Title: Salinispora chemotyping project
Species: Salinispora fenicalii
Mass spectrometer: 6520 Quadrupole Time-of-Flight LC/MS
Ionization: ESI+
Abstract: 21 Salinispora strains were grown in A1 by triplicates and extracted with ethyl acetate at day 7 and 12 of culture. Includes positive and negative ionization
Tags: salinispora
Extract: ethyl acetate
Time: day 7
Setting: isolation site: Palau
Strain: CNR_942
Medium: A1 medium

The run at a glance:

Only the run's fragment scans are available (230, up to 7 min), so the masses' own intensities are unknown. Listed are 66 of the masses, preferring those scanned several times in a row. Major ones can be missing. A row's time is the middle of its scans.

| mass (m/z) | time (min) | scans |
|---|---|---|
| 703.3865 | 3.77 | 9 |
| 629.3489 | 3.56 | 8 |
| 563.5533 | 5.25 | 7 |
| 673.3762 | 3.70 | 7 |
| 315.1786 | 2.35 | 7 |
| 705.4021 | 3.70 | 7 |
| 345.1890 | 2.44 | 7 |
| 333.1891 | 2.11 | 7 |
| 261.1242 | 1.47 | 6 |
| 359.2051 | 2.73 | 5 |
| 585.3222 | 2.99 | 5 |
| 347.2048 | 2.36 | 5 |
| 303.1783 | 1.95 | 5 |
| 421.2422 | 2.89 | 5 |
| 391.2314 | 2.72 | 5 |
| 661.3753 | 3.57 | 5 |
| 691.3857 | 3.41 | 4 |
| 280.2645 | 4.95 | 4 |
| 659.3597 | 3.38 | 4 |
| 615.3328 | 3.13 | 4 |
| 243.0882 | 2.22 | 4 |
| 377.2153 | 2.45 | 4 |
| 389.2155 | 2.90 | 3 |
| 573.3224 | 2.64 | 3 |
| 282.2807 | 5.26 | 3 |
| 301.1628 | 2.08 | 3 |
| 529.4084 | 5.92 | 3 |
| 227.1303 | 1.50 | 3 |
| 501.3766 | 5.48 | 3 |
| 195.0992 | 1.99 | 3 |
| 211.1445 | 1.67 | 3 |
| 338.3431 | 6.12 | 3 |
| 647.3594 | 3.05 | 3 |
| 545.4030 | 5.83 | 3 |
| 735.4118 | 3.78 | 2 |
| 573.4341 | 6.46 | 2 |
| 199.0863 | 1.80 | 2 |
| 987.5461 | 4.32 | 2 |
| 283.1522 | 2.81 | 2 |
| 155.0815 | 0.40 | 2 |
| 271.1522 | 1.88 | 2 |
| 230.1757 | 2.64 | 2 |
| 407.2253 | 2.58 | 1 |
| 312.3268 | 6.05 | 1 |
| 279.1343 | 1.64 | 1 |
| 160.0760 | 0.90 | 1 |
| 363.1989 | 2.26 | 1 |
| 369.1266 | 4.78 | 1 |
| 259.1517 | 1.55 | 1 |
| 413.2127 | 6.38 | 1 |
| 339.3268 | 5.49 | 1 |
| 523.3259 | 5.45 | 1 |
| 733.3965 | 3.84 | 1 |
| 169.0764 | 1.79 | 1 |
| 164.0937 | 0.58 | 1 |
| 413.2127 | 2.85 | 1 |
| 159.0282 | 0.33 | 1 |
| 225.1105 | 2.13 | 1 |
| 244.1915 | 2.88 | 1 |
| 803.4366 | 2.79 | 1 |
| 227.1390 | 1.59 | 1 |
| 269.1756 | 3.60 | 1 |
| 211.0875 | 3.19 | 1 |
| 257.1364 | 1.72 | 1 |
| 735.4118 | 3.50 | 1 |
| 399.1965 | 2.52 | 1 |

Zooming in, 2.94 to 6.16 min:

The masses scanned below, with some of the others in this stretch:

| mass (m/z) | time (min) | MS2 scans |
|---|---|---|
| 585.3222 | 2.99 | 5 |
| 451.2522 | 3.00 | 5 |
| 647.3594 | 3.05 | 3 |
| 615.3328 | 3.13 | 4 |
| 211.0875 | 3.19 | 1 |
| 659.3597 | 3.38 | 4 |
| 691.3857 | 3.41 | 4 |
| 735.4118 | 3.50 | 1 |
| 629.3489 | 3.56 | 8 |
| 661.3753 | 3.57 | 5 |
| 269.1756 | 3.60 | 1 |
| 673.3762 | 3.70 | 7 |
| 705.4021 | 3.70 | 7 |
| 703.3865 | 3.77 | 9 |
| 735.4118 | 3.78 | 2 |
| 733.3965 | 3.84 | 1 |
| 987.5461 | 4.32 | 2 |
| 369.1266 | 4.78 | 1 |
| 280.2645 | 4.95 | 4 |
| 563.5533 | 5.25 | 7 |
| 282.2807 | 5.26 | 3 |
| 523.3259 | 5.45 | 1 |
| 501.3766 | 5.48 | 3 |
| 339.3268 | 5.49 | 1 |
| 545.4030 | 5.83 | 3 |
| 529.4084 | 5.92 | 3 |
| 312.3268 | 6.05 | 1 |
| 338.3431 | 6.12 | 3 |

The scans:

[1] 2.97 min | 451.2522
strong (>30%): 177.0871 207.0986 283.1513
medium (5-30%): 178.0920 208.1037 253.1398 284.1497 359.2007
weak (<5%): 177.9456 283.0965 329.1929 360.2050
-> Ion formula probably C17H35N6O8+.
Assigned peaks:
  m/z 284.1497 C14H22NO5+ (loss of C3H13N5O3)
  m/z 283.1513 C10H23N2O7+ (loss of C7H12N4O)
  m/z 253.1398 C9H21N2O6+ (loss of C8H14N4O2)
Ranked candidates for C17H34N6O8 [M+H]+:
  COCOCN(COC)c1nc(N(COC)COC)nc(N(COC)COCOC)n1 0.16
  not listed 0.84

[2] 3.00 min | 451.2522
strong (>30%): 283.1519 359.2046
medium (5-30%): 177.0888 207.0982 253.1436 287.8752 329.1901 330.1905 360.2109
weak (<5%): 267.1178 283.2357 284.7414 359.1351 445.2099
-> Ion formula probably C17H35N6O8+.
Assigned peaks:
  m/z 359.2046 C14H27N6O5+ (loss of C3H8O3)
  m/z 267.1178 C9H19N2O7+ (loss of C8H16N4O)
  m/z 177.0888 C7H9N6+
Ranked candidates for C17H34N6O8 [M+H]+:
  COCOCN(COC)c1nc(N(COC)COC)nc(N(COC)COCOC)n1 0.16
  not listed 0.84

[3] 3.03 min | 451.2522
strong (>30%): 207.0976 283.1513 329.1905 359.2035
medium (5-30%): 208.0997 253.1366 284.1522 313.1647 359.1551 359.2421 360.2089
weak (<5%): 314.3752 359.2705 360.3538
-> Ion formula probably C17H35N6O8+.
Assigned peaks:
  m/z 359.2421 C15H31N6O4+ (loss of C2H4O4)
  m/z 359.2035 C14H27N6O5+ (loss of C3H8O3)
  m/z 359.1551 C14H23N4O7+
Ranked candidates for C17H34N6O8 [M+H]+:
  COCOCN(COC)c1nc(N(COC)COC)nc(N(COC)COCOC)n1 0.16
  not listed 0.84

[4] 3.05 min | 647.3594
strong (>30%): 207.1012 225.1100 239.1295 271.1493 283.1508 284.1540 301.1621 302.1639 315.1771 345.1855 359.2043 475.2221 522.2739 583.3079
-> Ion formula probably C40H47N4O4+. This scan alone may not settle the call.
Assigned peaks:
  m/z 583.3079 C38H39N4O2+
  m/z 522.2739 C33H36N3O3+ (loss of C7H11NO)
  m/z 475.2221 C31H29N3O2+•
  m/z 345.1855 C24H25O2+
  m/z 284.1540 C22H20+•
  m/z 283.1508 C13H21N3O4+•
  m/z 271.1493 C21H19+
  m/z 239.1295 C14H15N4+
  m/z 225.1100 C10H15N3O3+•
  m/z 207.1012 C12H15O3+
Ranked candidates for C40H46N4O4 [M+H]+:
  CCC12C=CCN3CCC4(c5ccccc5NC45OC4(CC)CC67CC(C(=O)OC)=C8Nc9ccccc9C8(CCN6C4C5C1)C7O)C32 0.15
  CCC12CC34CC(C(=O)OC)=C5Nc6ccccc6C56CCN3C1C1CC3(C(C)O)CCCN5CCC7(c8ccccc8N(C64)C17O2)C53 (in silico) 0.03
  not listed 0.82

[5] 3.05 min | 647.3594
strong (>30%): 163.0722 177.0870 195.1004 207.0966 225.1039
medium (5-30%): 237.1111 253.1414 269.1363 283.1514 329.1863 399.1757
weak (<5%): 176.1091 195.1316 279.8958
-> Ion formula probably C24H47N12O9+.
Assigned peaks:
  m/z 237.1111 C13H17O4+
  m/z 207.0966 C7H15N2O5+
  m/z 195.1004 C11H15O3+
Ranked candidates for C24H46N12O9 [M+H]+:
  COCN(COC)c1nc(NCOCNc2nc(N(COC)COC)nc(N(COC)COC)n2)nc(N(COC)COC)n1 0.33
  not listed 0.67

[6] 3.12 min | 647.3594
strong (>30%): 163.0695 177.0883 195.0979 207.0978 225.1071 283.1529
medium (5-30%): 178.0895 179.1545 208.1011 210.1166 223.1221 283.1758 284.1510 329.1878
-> Ion formula probably C24H47N12O9+.
Assigned peaks:
  m/z 284.1510 C15H18N5O+
  m/z 225.1071 C7H17N2O6+
  m/z 223.1221 C15H15N2+
  m/z 179.1545 C11H19N2+
  m/z 177.0883 C7H9N6+
Ranked candidates for C24H46N12O9 [M+H]+:
  COCN(COC)c1nc(NCOCNc2nc(N(COC)COC)nc(N(COC)COC)n2)nc(N(COC)COC)n1 0.33
  not listed 0.67

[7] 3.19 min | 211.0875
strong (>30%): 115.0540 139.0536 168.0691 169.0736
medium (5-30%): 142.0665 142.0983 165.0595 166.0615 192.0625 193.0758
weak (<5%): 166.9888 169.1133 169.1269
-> The ion is C13H11N2O+. This scan alone may not settle the call.
Assigned peaks:
  m/z 193.0758 C13H9N2+ (loss of H2O)
  m/z 168.0691 C11H8N2+•
  m/z 139.0536 C11H7+ (loss of C2H4N2O)
  m/z 115.0540 C9H7+ (loss of C4H4N2O)

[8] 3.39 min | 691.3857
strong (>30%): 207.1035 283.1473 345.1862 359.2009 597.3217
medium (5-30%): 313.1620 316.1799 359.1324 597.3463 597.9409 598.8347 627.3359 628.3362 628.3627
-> Ion formula probably C42H51N4O5+. This scan alone may not settle the call.
Assigned peaks:
  m/z 627.3359 C40H43N4O3+
  m/z 597.3217 C39H41N4O2+
  m/z 359.2009 C25H27O2+
  m/z 359.1324 C17H19N4O5+
  m/z 345.1862 C24H25O2+
  m/z 316.1799 C21H22N3+
  m/z 313.1620 C14H23N3O5+•
  m/z 283.1473 C22H19+
  m/z 207.1035 C15H13N+•
Ranked candidates for C42H50N4O5 [M+H]+:
  CCC12CC3CC4(CN5CCC67C(=C(C(=O)OC)CC8(CCOC48)C56)Nc4ccccc47)CN4c5ccccc5C5(CCN(CC(O)C1O)C25)C34 0.04
  CCc1c(CC)c2cc3nc(cc4[nH]c(cc5nc(cc1[nH]2)C(=O)C5(CC)CC)c(CC)c4CC)C1=CCC(C(=O)OC)=C(C(=O)OC)C13CC 0.03
  CCc1c(CC)c2cc3nc(cc4[nH]c(cc5nc(cc1[nH]2)C(=O)C5(CC)CC)c(CC)c4CC)C1(CC)C3=CCC(C(=O)OC)=C1C(=O)OC 0.03
  not listed 0.90

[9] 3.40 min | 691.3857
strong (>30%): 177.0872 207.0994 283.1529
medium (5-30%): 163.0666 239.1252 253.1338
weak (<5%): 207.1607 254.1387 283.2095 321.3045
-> Ion formula probably C42H51N4O5+. This scan alone may not settle the call.
Assigned peaks:
  m/z 253.1338 C16H17N2O+
  m/z 239.1252 C11H17N3O3+•
  m/z 207.0994 C10H13N3O2+•
  m/z 177.0872 C6H13N2O4+
Ranked candidates for C42H50N4O5 [M+H]+:
  CCC12CC3CC4(CN5CCC67C(=C(C(=O)OC)CC8(CCOC48)C56)Nc4ccccc47)CN4c5ccccc5C5(CCN(CC(O)C1O)C25)C34 0.04
  CCc1c(CC)c2cc3nc(cc4[nH]c(cc5nc(cc1[nH]2)C(=O)C5(CC)CC)c(CC)c4CC)C1=CCC(C(=O)OC)=C(C(=O)OC)C13CC 0.03
  CCc1c(CC)c2cc3nc(cc4[nH]c(cc5nc(cc1[nH]2)C(=O)C5(CC)CC)c(CC)c4CC)C1(CC)C3=CCC(C(=O)OC)=C1C(=O)OC 0.03
  not listed 0.90

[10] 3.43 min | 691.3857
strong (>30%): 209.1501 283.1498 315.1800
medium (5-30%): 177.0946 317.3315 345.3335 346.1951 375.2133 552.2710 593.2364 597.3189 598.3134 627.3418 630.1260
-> Ion formula probably C42H51N4O5+. This scan alone may not settle the call.
Assigned peaks:
  m/z 627.3418 C41H45N3O3+•
  m/z 597.3189 C39H41N4O2+
  m/z 552.2710 C35H38NO5+ (loss of C7H13N3)
  m/z 375.2133 C22H31O5+
  m/z 315.1800 C17H23N4O2+
  m/z 209.1501 C8H21N2O4+
Ranked candidates for C42H50N4O5 [M+H]+:
  CCC12CC3CC4(CN5CCC67C(=C(C(=O)OC)CC8(CCOC48)C56)Nc4ccccc47)CN4c5ccccc5C5(CCN(CC(O)C1O)C25)C34 0.18
  not listed 0.82

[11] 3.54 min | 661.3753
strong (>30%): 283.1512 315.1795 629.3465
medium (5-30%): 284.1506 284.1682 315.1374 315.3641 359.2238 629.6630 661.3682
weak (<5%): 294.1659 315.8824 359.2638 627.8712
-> Ion formula probably C40H53O8+. This scan alone may not settle the call.
Assigned peaks:
  m/z 661.3682 precursor
  m/z 629.3465 C39H49O7+ (loss of CH4O)
  m/z 315.1795 C16H27O6+
  m/z 315.1374 C22H19O2+

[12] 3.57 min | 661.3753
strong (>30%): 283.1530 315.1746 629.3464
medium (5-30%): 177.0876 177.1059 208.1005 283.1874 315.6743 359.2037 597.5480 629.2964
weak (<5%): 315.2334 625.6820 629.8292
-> Ion formula probably C40H53O8+. This scan alone may not settle the call.
Assigned peaks:
  m/z 629.3464 C39H49O7+ (loss of CH4O)
  m/z 359.2037 C18H31O7+
  m/z 315.2334 C21H31O2+
  m/z 315.1746 C23H23O+
  m/z 283.1530 C15H23O5+

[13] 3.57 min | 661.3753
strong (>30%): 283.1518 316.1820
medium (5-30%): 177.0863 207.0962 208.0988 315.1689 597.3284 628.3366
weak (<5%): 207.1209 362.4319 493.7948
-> Ion formula probably C40H53O8+. This scan alone may not settle the call.
Assigned peaks:
  m/z 316.1820 C23H24O+•
  m/z 283.1518 C15H23O5+

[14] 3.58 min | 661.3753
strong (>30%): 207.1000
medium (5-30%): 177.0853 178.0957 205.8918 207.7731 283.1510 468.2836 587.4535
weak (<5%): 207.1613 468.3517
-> Ion formula probably C40H53O8+. This scan alone may not settle the call.
Assigned peaks:
  m/z 468.2836 C29H40O5+•
  m/z 207.1000 C12H15O3+

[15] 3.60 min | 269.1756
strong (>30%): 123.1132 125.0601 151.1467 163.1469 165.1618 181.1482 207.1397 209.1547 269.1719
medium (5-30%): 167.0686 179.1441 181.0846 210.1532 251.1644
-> Ion formula probably C15H25O4+. This scan alone may not settle the call.

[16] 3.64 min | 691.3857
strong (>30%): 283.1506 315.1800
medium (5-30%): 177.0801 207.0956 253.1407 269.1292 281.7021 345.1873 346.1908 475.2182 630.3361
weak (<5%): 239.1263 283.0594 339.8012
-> Ion formula probably C42H51N4O5+. This scan alone may not settle the call.
Assigned peaks:
  m/z 630.3361 C40H44N3O4+ (loss of C2H7NO)
  m/z 315.1800 C17H23N4O2+
  m/z 283.1506 C13H21N3O4+•
  m/z 269.1292 C16H17N2O2+
  m/z 253.1407 C12H19N3O3+•
  m/z 239.1263 C13H19O4+
  m/z 207.0956 C7H15N2O5+
Ranked candidates for C42H50N4O5 [M+H]+:
  CCC12CC3CC4(CN5CCC67C(=C(C(=O)OC)CC8(CCOC48)C56)Nc4ccccc47)CN4c5ccccc5C5(CCN(CC(O)C1O)C25)C34 0.16
  not listed 0.84

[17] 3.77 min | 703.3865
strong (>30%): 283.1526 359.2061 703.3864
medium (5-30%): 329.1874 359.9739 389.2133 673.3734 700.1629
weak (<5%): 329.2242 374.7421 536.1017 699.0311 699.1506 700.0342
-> Neutral losses: CH2O to 673.3734. Ranked ion formulas (unconfirmed): C42H55O9+, score 0.24; C35H59O14+, score 0.08. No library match.

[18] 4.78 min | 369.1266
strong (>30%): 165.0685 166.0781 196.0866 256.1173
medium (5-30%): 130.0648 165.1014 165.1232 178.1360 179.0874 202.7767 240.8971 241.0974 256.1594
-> C21H22O4P+; most likely C21H21O4P as [M+H]+. No structure assigned. Class: Organic phosphoric acids and derivatives.
Assigned peaks:
  m/z 166.0781 C13H10+•
Ranked candidates for C21H21O4P [M+H]+:
  Tri-o-tolyl phosphate, Cc1ccccc1OP(=O)(Oc1ccccc1C)Oc1ccccc1C 0.22
  Tri-m-Tolyl Phosphate, Cc1cccc(OP(=O)(Oc2cccc(C)c2)Oc2cccc(C)c2)c1 0.10
  Tris(4-methylphenyl) phosphate, Cc1ccc(OP(=O)(Oc2ccc(C)cc2)Oc2ccc(C)cc2)cc1 0.09
  bis(2-methylphenyl) (3-methylphenyl) phosphate, Cc1cccc(OP(=O)(Oc2ccccc2C)Oc2ccccc2C)c1 0.08
  Cc1ccc(OP(=O)(Oc2cccc(C)c2)Oc2cccc(C)c2)cc1 0.07
  not listed 0.44

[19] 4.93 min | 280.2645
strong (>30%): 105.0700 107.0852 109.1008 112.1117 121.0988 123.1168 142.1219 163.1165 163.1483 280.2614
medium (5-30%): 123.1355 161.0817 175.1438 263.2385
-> Ion formula probably C18H34NO+.
Assigned peaks:
  m/z 280.2614 precursor
  m/z 163.1483 C12H19+ (loss of C6H15NO)
  m/z 142.1219 C8H16NO+ (loss of C10H18)
  m/z 123.1168 C9H15+ (loss of C9H19NO)
  m/z 112.1117 C7H14N+ (loss of C11H20O)
  m/z 109.1008 C8H13+ (loss of C10H21NO)
  m/z 107.0852 C8H11+ (loss of C10H23NO)
  m/z 105.0700 C8H9+
Ranked candidates for C18H33NO [M+H]+:
  3,5-dimethyl-N-[2-(2-methylpropoxy)ethyl]adamantan-1-amine, CC(C)COCCNC12CC3CC(C)(CC(C)(C3)C1)C2 0.08
  N-(2-butoxyethyl)-3,5-dimethyladamantan-1-amine, CCCCOCCNC12CC3CC(C)(CC(C)(C3)C1)C2 0.05
  N-(3-methoxy-3-methylbutyl)-3,5-dimethyladamantan-1-amine, COC(C)(C)CCNC12CC3CC(C)(CC(C)(C3)C1)C2 0.05
  1-[(3,5-dimethyl-1-adamantyl)amino]-2,3-dimethylbutan-2-ol, CC(C)C(C)(O)CNC12CC3CC(C)(CC(C)(C3)C1)C2 0.05
  not listed 0.77

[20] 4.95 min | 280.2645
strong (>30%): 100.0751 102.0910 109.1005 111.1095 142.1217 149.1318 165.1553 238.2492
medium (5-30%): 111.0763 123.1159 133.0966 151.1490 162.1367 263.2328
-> The ion is C18H34NO+.
Assigned peaks:
  m/z 151.1490 C11H19+ (loss of C7H15NO)
  m/z 149.1318 C11H17+ (loss of C7H17NO)
  m/z 142.1217 C8H16NO+ (loss of C10H18)
  m/z 123.1159 C9H15+ (loss of C9H19NO)
  m/z 109.1005 C8H13+ (loss of C10H21NO)
  m/z 102.0910 C5H12NO+ (loss of C13H22)
  m/z 100.0751 C5H10NO+ (loss of C13H24)
Ranked candidates for C18H33NO [M+H]+:
  2,6,10-trimethylpentadeca-6,10-dienamide, CCCCC=C(C)CCC=C(C)CCCC(C)C(N)=O 0.10
  not listed 0.90

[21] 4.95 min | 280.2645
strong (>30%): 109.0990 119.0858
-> The ion is C18H34NO+. This scan alone may not settle the call.
Assigned peaks:
  m/z 119.0858 C9H11+

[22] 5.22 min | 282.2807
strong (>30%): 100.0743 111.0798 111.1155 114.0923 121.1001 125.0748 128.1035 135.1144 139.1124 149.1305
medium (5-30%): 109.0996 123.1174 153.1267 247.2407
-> The ion is C18H36NO+. Class: Fatty Acyls. Possibly formed in the source.
Assigned peaks:
  m/z 247.2407 C18H31+ (loss of H2O + NH3)
  m/z 153.1267 C10H17O+ (loss of C8H19N)
  m/z 139.1124 C9H15O+ (loss of C9H21N)
  m/z 123.1174 C9H15+ (loss of C9H21NO)
  m/z 121.1001 C9H13+
  m/z 114.0923 C6H12NO+ (loss of C12H24)
  m/z 111.1155 C8H15+ (loss of C10H21NO)
  m/z 111.0798 C7H11O+ (loss of C11H25N)
  m/z 100.0743 C5H10NO+ (loss of C13H26)

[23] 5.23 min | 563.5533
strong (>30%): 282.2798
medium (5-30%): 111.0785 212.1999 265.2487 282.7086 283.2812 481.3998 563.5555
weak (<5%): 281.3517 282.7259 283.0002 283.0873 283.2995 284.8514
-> The ion is C36H71N2O2+. This scan alone may not settle the call.
Assigned peaks:
  m/z 563.5555 precursor
  m/z 282.2798 C18H36NO+
  m/z 212.1999 C13H26NO+

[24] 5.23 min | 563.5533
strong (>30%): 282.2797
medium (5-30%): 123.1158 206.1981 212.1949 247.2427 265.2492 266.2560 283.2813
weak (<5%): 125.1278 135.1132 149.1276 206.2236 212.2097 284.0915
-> The ion is C36H71N2O2+. This scan alone may not settle the call.
Assigned peaks:
  m/z 282.2797 C18H36NO+
  m/z 247.2427 C18H31+
  m/z 123.1158 C9H15+

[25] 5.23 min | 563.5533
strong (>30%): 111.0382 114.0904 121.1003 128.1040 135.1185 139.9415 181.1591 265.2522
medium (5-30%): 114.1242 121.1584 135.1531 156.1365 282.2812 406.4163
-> The ion is C36H71N2O2+. This scan alone may not settle the call.

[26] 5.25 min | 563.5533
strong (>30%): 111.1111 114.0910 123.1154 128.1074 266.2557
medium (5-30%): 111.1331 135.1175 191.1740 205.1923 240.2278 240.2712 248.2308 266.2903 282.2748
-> The ion is C36H71N2O2+. This scan alone may not settle the call.
Assigned peaks:
  m/z 191.1740 C9H23N2O2+
  m/z 135.1175 C10H15+
  m/z 128.1074 C7H14NO+
  m/z 123.1154 C9H15+
  m/z 114.0910 C6H12NO+

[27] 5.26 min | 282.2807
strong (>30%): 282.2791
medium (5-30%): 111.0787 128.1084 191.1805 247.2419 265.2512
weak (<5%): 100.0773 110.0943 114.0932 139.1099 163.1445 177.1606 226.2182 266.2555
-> The ion is C18H36NO+. Possibly formed in the source.

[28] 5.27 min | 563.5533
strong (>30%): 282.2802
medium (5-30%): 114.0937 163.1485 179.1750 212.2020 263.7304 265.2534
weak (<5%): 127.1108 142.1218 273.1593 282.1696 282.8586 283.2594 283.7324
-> The ion is C36H71N2O2+.
Assigned peaks:
  m/z 282.2802 C18H36NO+
  m/z 265.2534 C18H33O+
  m/z 212.2020 C13H26NO+
  m/z 163.1485 C12H19+
  m/z 127.1108 C8H15O+

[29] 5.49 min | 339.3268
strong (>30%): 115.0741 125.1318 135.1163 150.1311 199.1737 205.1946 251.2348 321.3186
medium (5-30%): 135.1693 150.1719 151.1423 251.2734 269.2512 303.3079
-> C22H43O2+; most likely C22H42O2 as [M+H]+. No structure assigned.

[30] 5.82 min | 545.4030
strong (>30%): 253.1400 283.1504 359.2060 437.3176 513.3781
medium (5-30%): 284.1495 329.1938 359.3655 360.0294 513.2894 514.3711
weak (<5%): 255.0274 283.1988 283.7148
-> C26H53N6O6+; most likely C26H52N6O6 as [M+H]+. No structure assigned. This scan alone may not settle the call.
Assigned peaks:
  m/z 513.3781 C25H49N6O5+ (loss of CH4O)
  m/z 359.2060 C16H29N3O6+•
  m/z 283.1504 C11H19N6O3+
Ranked candidates for C26H52N6O6 [M+H]+:
  CCCCCCCCCCCCOCN(COC)c1nc(N(COC)COC)nc(N(COC)COC)n1 (in silico) 0.16
  not listed 0.84

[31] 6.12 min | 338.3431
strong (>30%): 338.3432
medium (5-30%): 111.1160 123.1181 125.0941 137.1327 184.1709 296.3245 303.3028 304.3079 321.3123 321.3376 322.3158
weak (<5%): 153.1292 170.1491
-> Probably FA 22:1 amide, C22H43NO, as [M+H]+.

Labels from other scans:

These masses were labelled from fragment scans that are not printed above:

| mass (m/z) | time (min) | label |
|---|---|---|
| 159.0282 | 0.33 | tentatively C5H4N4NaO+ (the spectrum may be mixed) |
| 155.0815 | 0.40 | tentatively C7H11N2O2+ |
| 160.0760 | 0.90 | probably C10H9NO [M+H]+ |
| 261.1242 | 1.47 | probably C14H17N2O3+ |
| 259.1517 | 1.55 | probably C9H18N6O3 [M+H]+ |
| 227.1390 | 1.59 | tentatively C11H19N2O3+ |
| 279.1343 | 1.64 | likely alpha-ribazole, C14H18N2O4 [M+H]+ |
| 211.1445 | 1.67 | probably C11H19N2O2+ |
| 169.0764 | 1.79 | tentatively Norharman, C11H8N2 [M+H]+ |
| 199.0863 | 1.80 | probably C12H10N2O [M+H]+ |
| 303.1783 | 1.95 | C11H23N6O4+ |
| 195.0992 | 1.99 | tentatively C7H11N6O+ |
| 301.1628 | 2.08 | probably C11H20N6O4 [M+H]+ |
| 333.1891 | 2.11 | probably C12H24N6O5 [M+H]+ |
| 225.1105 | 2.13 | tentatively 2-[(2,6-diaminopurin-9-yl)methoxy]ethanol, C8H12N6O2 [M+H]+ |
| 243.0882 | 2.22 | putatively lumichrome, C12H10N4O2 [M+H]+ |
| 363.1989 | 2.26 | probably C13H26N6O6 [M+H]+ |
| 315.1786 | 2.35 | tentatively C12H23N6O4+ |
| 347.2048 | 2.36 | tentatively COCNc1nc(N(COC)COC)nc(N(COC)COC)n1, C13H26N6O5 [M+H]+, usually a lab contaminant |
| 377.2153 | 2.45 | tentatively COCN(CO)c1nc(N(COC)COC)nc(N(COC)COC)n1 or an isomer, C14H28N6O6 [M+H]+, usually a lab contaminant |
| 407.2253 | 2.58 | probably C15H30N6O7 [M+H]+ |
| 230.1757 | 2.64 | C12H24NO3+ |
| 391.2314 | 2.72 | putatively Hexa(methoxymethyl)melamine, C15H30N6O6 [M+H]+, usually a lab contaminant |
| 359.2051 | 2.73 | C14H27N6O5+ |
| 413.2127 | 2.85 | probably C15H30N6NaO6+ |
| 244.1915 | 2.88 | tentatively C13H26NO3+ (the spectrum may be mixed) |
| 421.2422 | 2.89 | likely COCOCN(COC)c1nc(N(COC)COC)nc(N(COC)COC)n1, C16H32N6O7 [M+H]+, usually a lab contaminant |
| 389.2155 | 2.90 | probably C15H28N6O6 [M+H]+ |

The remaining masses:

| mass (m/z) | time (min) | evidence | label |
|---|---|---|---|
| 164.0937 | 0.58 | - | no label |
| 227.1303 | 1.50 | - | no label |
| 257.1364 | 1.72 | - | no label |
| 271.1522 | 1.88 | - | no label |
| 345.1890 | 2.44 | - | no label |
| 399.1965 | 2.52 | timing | probably [M+Na]+ of the molecule that gives 377.2153 (tentatively COCN(CO)c1nc(N(COC)COC)nc(N(COC)COC)n1 or an isomer), usually a lab contaminant |
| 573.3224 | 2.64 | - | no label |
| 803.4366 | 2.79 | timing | probably [2M+Na]+ of the molecule that gives 391.2314 (putatively Hexa(methoxymethyl)melamine), usually a lab contaminant |
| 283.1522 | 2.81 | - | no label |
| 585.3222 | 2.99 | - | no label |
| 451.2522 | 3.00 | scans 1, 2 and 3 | tentatively C17H35N6O8+ |
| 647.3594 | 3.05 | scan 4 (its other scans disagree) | tentatively C40H47N4O4+ |
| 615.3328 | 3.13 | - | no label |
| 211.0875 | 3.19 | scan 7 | probably C13H11N2O+ |
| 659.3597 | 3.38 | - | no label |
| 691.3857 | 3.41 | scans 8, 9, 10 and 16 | tentatively C42H51N4O5+ |
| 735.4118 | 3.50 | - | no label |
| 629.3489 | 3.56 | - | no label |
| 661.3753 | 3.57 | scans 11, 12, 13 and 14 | tentatively C40H53O8+ |
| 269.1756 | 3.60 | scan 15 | tentatively C15H25O4+ |
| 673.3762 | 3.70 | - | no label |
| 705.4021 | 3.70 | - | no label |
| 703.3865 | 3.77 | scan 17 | no label |
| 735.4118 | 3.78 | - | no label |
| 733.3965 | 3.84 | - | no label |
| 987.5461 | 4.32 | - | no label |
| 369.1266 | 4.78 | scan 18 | probably C21H21O4P [M+H]+ |
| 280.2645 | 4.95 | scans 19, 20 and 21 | tentatively C18H34NO+ |
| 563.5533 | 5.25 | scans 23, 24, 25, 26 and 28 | probably C36H71N2O2+ |
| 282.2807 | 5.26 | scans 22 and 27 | C18H36NO+ |
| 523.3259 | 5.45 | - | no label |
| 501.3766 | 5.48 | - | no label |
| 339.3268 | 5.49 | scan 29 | probably C22H42O2 [M+H]+ |
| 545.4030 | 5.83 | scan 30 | probably C26H52N6O6 [M+H]+ |
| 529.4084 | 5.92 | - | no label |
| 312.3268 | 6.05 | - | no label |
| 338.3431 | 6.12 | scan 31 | likely FA 22:1 amide, C22H43NO [M+H]+, usually a lab contaminant |
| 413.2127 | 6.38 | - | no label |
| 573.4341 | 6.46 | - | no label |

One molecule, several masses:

- At 2.45 min, 2 masses probably come from one molecule, tentatively COCN(CO)c1nc(N(COC)COC)nc(N(COC)COC)n1 or an isomer (C14H28N6O6), usually a lab contaminant: 377.2153 [M+H]+ and 399.1965 [M+Na]+.
- At 2.72 min, 2 masses probably come from one molecule, putatively Hexa(methoxymethyl)melamine (C15H30N6O6), usually a lab contaminant: 391.2314 [M+H]+ and 803.4366 [2M+Na]+.